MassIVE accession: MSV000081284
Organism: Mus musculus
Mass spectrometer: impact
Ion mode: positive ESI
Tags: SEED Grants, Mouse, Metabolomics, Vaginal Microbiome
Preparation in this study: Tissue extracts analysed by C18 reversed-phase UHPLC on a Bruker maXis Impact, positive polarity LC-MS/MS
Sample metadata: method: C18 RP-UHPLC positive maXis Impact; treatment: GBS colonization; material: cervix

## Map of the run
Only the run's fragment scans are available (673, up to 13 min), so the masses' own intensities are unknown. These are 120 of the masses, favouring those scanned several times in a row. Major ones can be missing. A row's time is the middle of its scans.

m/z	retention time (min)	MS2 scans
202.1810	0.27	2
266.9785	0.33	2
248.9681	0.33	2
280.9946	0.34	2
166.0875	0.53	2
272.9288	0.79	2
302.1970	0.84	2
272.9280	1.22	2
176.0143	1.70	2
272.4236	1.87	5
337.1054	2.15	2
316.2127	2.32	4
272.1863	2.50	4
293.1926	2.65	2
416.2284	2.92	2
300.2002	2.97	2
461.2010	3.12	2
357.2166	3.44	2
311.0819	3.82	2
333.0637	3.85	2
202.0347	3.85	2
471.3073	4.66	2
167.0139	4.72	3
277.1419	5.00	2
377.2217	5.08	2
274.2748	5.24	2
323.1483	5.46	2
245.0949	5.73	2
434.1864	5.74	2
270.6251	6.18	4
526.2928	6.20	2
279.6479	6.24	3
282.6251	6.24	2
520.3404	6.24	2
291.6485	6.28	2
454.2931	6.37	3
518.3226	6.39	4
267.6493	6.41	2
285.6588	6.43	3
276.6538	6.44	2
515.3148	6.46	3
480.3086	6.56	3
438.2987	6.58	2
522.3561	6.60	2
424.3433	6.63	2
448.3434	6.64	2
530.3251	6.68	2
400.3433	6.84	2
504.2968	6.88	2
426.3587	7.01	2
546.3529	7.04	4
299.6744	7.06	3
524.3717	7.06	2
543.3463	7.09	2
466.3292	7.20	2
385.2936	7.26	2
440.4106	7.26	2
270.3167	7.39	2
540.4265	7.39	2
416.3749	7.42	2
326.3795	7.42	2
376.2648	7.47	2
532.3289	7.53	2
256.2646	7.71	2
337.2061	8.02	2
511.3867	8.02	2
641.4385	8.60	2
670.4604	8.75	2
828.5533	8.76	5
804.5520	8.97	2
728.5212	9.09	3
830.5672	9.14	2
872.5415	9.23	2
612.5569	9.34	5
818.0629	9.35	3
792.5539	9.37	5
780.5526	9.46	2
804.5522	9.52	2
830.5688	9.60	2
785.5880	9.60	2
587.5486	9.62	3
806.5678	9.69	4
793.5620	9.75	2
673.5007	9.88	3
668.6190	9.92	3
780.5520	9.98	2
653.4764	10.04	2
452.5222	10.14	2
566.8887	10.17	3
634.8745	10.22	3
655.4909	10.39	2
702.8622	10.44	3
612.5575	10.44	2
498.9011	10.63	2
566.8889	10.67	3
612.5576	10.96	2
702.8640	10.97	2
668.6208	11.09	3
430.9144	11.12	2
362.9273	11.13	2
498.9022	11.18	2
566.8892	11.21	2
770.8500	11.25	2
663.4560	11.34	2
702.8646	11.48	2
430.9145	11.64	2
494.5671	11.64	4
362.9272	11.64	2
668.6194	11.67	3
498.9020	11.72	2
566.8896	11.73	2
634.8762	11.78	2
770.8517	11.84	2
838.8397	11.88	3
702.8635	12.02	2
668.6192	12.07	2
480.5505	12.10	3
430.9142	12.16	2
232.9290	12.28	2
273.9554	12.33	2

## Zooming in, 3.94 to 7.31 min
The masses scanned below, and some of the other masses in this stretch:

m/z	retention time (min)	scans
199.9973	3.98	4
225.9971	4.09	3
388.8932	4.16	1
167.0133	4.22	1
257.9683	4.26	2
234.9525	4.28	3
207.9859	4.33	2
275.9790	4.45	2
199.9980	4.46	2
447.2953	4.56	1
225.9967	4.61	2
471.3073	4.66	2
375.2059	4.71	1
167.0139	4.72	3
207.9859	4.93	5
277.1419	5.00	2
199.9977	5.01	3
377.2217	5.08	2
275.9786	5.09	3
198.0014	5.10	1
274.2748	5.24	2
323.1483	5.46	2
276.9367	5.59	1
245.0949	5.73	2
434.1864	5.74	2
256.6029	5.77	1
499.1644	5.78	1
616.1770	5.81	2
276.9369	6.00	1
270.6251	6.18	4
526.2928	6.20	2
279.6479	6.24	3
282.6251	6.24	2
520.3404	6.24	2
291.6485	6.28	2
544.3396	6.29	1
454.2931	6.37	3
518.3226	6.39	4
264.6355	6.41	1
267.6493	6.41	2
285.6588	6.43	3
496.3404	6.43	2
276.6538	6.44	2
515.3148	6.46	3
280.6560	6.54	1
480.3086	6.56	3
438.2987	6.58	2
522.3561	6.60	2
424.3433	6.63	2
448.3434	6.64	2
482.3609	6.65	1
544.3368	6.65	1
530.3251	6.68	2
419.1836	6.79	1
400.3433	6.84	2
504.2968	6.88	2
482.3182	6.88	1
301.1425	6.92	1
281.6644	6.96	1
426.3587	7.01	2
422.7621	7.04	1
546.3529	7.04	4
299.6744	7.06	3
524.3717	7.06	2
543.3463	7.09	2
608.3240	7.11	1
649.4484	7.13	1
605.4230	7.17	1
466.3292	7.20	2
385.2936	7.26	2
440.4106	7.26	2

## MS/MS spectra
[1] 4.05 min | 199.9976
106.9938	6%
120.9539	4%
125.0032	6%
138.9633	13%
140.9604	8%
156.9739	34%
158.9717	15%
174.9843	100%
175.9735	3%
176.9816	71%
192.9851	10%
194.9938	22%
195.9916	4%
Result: Likely inorganic or metal-containing ion.

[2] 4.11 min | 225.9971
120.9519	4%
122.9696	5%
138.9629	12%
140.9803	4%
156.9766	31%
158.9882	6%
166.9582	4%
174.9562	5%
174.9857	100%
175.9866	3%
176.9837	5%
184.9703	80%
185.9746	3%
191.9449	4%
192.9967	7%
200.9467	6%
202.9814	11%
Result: Likely inorganic or metal-containing ion.

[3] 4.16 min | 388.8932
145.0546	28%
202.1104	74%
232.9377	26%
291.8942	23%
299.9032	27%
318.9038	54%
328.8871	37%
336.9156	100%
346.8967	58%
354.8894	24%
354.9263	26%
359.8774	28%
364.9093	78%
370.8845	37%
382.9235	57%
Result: Likely inorganic or metal-containing ion.

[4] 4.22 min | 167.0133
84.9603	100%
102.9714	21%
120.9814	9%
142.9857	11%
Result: Likely inorganic or metal-containing ion.

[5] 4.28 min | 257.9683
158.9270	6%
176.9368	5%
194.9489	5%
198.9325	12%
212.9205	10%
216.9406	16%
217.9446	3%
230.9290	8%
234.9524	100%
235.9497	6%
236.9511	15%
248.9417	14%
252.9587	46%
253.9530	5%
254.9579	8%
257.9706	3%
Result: Likely inorganic or metal-containing ion.

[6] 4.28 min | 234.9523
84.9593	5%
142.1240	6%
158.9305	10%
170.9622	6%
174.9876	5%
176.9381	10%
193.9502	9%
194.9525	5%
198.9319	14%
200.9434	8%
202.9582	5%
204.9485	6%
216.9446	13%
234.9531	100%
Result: Likely inorganic or metal-containing ion.

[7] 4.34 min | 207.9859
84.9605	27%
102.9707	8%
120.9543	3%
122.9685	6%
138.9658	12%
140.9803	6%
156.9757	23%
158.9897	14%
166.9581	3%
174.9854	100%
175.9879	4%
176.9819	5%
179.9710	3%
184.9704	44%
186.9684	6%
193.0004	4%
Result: Likely inorganic or metal-containing ion.

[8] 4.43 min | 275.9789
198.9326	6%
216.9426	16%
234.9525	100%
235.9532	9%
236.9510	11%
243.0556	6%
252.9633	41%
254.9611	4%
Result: Likely inorganic or metal-containing ion.

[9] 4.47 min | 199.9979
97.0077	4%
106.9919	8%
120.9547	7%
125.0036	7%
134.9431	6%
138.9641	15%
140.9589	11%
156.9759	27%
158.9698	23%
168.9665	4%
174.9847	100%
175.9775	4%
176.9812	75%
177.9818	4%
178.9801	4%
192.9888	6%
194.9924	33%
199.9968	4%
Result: Likely inorganic or metal-containing ion.

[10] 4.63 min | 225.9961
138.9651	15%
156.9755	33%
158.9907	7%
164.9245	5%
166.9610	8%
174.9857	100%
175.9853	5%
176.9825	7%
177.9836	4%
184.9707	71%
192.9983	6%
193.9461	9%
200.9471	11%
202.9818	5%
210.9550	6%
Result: Likely inorganic or metal-containing ion.

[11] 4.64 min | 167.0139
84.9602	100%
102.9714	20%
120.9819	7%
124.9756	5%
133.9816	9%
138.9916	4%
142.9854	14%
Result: Likely inorganic or metal-containing ion.

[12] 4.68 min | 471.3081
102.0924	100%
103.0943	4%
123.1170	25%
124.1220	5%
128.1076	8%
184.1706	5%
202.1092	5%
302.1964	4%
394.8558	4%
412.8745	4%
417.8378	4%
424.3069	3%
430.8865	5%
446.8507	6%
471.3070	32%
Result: Peaks explained: 184.1706 C11H22NO+, 128.1076 C7H14NO+, 123.1170 C9H15+, 102.0924 C5H12NO+. Ion C24H43N2O7+, likely [M+H]+ of C24H42N2O7; structure open.

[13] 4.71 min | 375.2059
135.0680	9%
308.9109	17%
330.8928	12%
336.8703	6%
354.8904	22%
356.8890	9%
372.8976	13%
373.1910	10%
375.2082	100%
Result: Tentative composition C24H27N2O2+. This scan alone may not settle the call.

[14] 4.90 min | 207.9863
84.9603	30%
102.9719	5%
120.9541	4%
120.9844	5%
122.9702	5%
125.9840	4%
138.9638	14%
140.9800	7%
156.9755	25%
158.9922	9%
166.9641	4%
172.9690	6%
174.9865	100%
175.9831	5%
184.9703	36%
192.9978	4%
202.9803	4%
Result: Likely inorganic or metal-containing ion.

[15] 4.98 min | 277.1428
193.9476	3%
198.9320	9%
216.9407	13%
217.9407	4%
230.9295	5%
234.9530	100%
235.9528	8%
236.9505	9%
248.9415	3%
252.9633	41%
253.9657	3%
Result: Likely inorganic or metal-containing ion.

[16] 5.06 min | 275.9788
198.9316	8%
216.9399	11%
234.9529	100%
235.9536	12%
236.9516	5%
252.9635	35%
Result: Likely inorganic or metal-containing ion.

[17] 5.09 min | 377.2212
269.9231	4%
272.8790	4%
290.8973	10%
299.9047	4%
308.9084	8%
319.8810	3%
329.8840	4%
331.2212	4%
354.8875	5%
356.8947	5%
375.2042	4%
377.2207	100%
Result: Tentative composition C22H30N2NaO2+. This scan alone may not settle the call.

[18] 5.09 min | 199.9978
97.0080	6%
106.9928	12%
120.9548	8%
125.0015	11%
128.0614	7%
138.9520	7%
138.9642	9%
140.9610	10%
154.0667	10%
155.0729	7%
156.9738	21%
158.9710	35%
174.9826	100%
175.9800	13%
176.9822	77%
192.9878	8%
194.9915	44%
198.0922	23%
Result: Likely inorganic or metal-containing ion.

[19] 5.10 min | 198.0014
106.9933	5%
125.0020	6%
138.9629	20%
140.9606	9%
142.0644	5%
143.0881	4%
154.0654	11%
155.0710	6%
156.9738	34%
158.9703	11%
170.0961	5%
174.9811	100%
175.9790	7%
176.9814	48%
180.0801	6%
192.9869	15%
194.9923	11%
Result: Likely inorganic or metal-containing ion.

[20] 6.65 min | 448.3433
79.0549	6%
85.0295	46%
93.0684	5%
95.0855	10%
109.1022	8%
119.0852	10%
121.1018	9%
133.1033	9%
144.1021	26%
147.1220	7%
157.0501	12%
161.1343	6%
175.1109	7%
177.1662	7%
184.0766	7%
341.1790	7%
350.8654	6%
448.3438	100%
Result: Ion formula C27H46NO4+; adduct and structure open. This scan alone may not settle the call.

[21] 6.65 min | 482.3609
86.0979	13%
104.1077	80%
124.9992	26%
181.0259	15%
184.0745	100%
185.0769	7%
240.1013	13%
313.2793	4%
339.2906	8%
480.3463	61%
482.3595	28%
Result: Fragment formulas: 184.0745 C5H15NO4P+, 181.0259 C5H10O5P+, 104.1077 C5H14NO+. Likely the lipid LPC O-16:0 (C24H52NO6P, [M+H]+).

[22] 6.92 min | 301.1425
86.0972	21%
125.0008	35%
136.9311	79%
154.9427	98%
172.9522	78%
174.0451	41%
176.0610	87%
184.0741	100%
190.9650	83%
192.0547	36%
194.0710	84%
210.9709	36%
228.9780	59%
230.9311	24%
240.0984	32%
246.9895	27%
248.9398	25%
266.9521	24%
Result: Formula: undetermined. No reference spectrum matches.

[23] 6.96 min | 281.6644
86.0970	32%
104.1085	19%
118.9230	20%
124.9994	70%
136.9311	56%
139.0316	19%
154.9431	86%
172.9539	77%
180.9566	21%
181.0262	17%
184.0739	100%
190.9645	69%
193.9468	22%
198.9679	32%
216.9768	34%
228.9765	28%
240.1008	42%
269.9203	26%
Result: Likely inorganic or metal-containing ion.

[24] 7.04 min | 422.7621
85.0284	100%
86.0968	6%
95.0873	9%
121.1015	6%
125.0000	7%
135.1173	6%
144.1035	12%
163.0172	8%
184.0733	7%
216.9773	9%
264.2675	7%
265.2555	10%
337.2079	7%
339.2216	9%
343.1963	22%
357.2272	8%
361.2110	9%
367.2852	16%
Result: Formula: undetermined. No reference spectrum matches.

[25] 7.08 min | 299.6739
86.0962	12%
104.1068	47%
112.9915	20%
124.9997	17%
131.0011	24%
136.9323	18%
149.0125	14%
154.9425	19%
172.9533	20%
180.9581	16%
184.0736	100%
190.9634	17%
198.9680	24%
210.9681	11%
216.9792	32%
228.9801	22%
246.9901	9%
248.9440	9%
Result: Formula: undetermined. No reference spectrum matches.

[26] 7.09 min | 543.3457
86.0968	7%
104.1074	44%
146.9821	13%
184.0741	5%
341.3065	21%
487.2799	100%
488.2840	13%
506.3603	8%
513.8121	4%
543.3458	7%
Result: Formula: undetermined. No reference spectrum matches.

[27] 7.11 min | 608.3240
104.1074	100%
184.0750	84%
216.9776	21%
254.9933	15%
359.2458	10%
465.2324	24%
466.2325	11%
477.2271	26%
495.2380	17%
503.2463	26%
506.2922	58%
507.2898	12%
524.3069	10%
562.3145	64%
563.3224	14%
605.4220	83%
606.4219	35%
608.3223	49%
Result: Formula: undetermined. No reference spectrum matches.

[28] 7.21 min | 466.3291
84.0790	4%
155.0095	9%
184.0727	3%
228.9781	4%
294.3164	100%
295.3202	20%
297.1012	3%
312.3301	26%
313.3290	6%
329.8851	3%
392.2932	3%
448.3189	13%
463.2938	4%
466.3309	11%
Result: Losses from the precursor: H2O to 448.3189. Likely the lipid LPE O-18:1 (C23H48NO6P, [M+H]+). This scan alone may not settle the call.

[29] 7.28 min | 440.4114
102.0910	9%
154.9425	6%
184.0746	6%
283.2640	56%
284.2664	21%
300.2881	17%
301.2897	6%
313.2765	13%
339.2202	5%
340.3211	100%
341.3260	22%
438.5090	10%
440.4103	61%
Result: Tentative composition C27H54NO3+. This scan alone may not settle the call.
Ranked candidates for C27H53NO3 [M+H]+:
CCCCCCCCCCCCCCCC(=O)OCCN1C(C)(C)CC(O)CC1(C)C (in silico), p=16%
none of these, p=84%

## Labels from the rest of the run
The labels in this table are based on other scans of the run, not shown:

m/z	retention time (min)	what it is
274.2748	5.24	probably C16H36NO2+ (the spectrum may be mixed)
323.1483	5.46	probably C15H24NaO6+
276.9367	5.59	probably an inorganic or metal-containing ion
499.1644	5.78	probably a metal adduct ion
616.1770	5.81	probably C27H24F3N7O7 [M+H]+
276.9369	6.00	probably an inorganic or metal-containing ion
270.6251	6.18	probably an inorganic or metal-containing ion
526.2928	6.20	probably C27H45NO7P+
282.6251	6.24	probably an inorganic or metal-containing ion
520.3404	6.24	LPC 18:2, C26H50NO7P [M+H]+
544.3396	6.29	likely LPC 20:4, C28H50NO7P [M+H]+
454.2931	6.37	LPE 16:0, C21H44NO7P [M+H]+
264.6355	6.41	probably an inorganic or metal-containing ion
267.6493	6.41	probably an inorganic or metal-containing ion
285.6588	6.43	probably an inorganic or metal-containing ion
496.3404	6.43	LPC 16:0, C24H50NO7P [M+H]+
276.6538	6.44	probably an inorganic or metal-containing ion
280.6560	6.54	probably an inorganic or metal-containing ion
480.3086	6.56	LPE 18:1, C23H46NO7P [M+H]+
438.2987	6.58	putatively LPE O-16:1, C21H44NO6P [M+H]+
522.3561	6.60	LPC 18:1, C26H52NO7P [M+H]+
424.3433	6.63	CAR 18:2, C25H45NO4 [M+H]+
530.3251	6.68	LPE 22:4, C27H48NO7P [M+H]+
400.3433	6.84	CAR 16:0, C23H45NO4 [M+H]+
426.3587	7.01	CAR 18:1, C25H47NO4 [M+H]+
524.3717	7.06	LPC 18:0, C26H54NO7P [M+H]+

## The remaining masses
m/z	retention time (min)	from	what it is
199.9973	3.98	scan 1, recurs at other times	probably an inorganic or metal-containing ion (perhaps background, or a peak's tail)
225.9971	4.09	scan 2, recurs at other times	probably an inorganic or metal-containing ion (perhaps background, or a peak's tail)
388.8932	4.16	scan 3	probably an inorganic or metal-containing ion
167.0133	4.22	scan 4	probably an inorganic or metal-containing ion
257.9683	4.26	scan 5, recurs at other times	probably an inorganic or metal-containing ion (perhaps background, or a peak's tail)
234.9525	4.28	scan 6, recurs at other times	probably an inorganic or metal-containing ion (perhaps background, or a peak's tail)
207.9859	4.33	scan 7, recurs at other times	probably an inorganic or metal-containing ion (perhaps background, or a peak's tail)
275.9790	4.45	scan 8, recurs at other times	probably an inorganic or metal-containing ion (perhaps background, or a peak's tail)
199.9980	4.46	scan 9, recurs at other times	probably an inorganic or metal-containing ion (perhaps background, or a peak's tail)
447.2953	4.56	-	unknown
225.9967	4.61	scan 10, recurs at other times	probably an inorganic or metal-containing ion (perhaps background, or a peak's tail)
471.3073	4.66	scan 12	probably C24H42N2O7 [M+H]+
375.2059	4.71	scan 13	tentatively C24H27N2O2+
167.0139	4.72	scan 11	probably an inorganic or metal-containing ion
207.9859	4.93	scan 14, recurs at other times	probably an inorganic or metal-containing ion (perhaps background, or a peak's tail)
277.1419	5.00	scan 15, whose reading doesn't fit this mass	unknown
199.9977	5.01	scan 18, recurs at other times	probably an inorganic or metal-containing ion (perhaps background, or a peak's tail)
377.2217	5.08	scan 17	tentatively C22H30N2NaO2+
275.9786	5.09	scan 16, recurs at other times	probably an inorganic or metal-containing ion (perhaps background, or a peak's tail)
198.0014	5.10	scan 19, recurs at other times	probably an inorganic or metal-containing ion (perhaps background, or a peak's tail)
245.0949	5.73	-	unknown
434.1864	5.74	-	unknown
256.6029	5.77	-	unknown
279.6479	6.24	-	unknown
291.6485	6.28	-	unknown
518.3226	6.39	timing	probably [M+Na]+ of the molecule that gives 496.3404 (LPC 16:0)
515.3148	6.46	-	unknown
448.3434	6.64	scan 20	probably C27H46NO4+
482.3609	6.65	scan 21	likely LPC O-16:0, C24H52NO6P [M+H]+
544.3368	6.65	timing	probably [M+Na]+ of the molecule that gives 522.3561 (LPC 18:1)
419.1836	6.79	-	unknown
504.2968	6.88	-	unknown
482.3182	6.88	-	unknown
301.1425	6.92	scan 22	unknown
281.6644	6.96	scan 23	probably an inorganic or metal-containing ion
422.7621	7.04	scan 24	unknown
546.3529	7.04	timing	probably [M+Na]+ of the molecule that gives 524.3717 (LPC 18:0)
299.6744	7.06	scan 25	unknown
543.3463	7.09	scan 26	unknown
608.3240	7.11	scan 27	unknown
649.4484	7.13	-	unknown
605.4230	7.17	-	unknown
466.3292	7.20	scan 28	likely LPE O-18:1, C23H48NO6P [M+H]+
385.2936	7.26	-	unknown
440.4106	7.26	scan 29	tentatively C27H54NO3+

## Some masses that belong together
- At 6.43 min, 2 masses probably come from one molecule, LPC 16:0 (C24H50NO7P): 496.3404 [M+H]+ and 518.3226 [M+Na]+.
- At 6.60 min, 2 masses probably come from one molecule, LPC 18:1 (C26H52NO7P): 522.3561 [M+H]+ and 544.3368 [M+Na]+.
- At 7.06 min, 2 masses probably come from one molecule, LPC 18:0 (C26H54NO7P): 524.3717 [M+H]+ and 546.3529 [M+Na]+.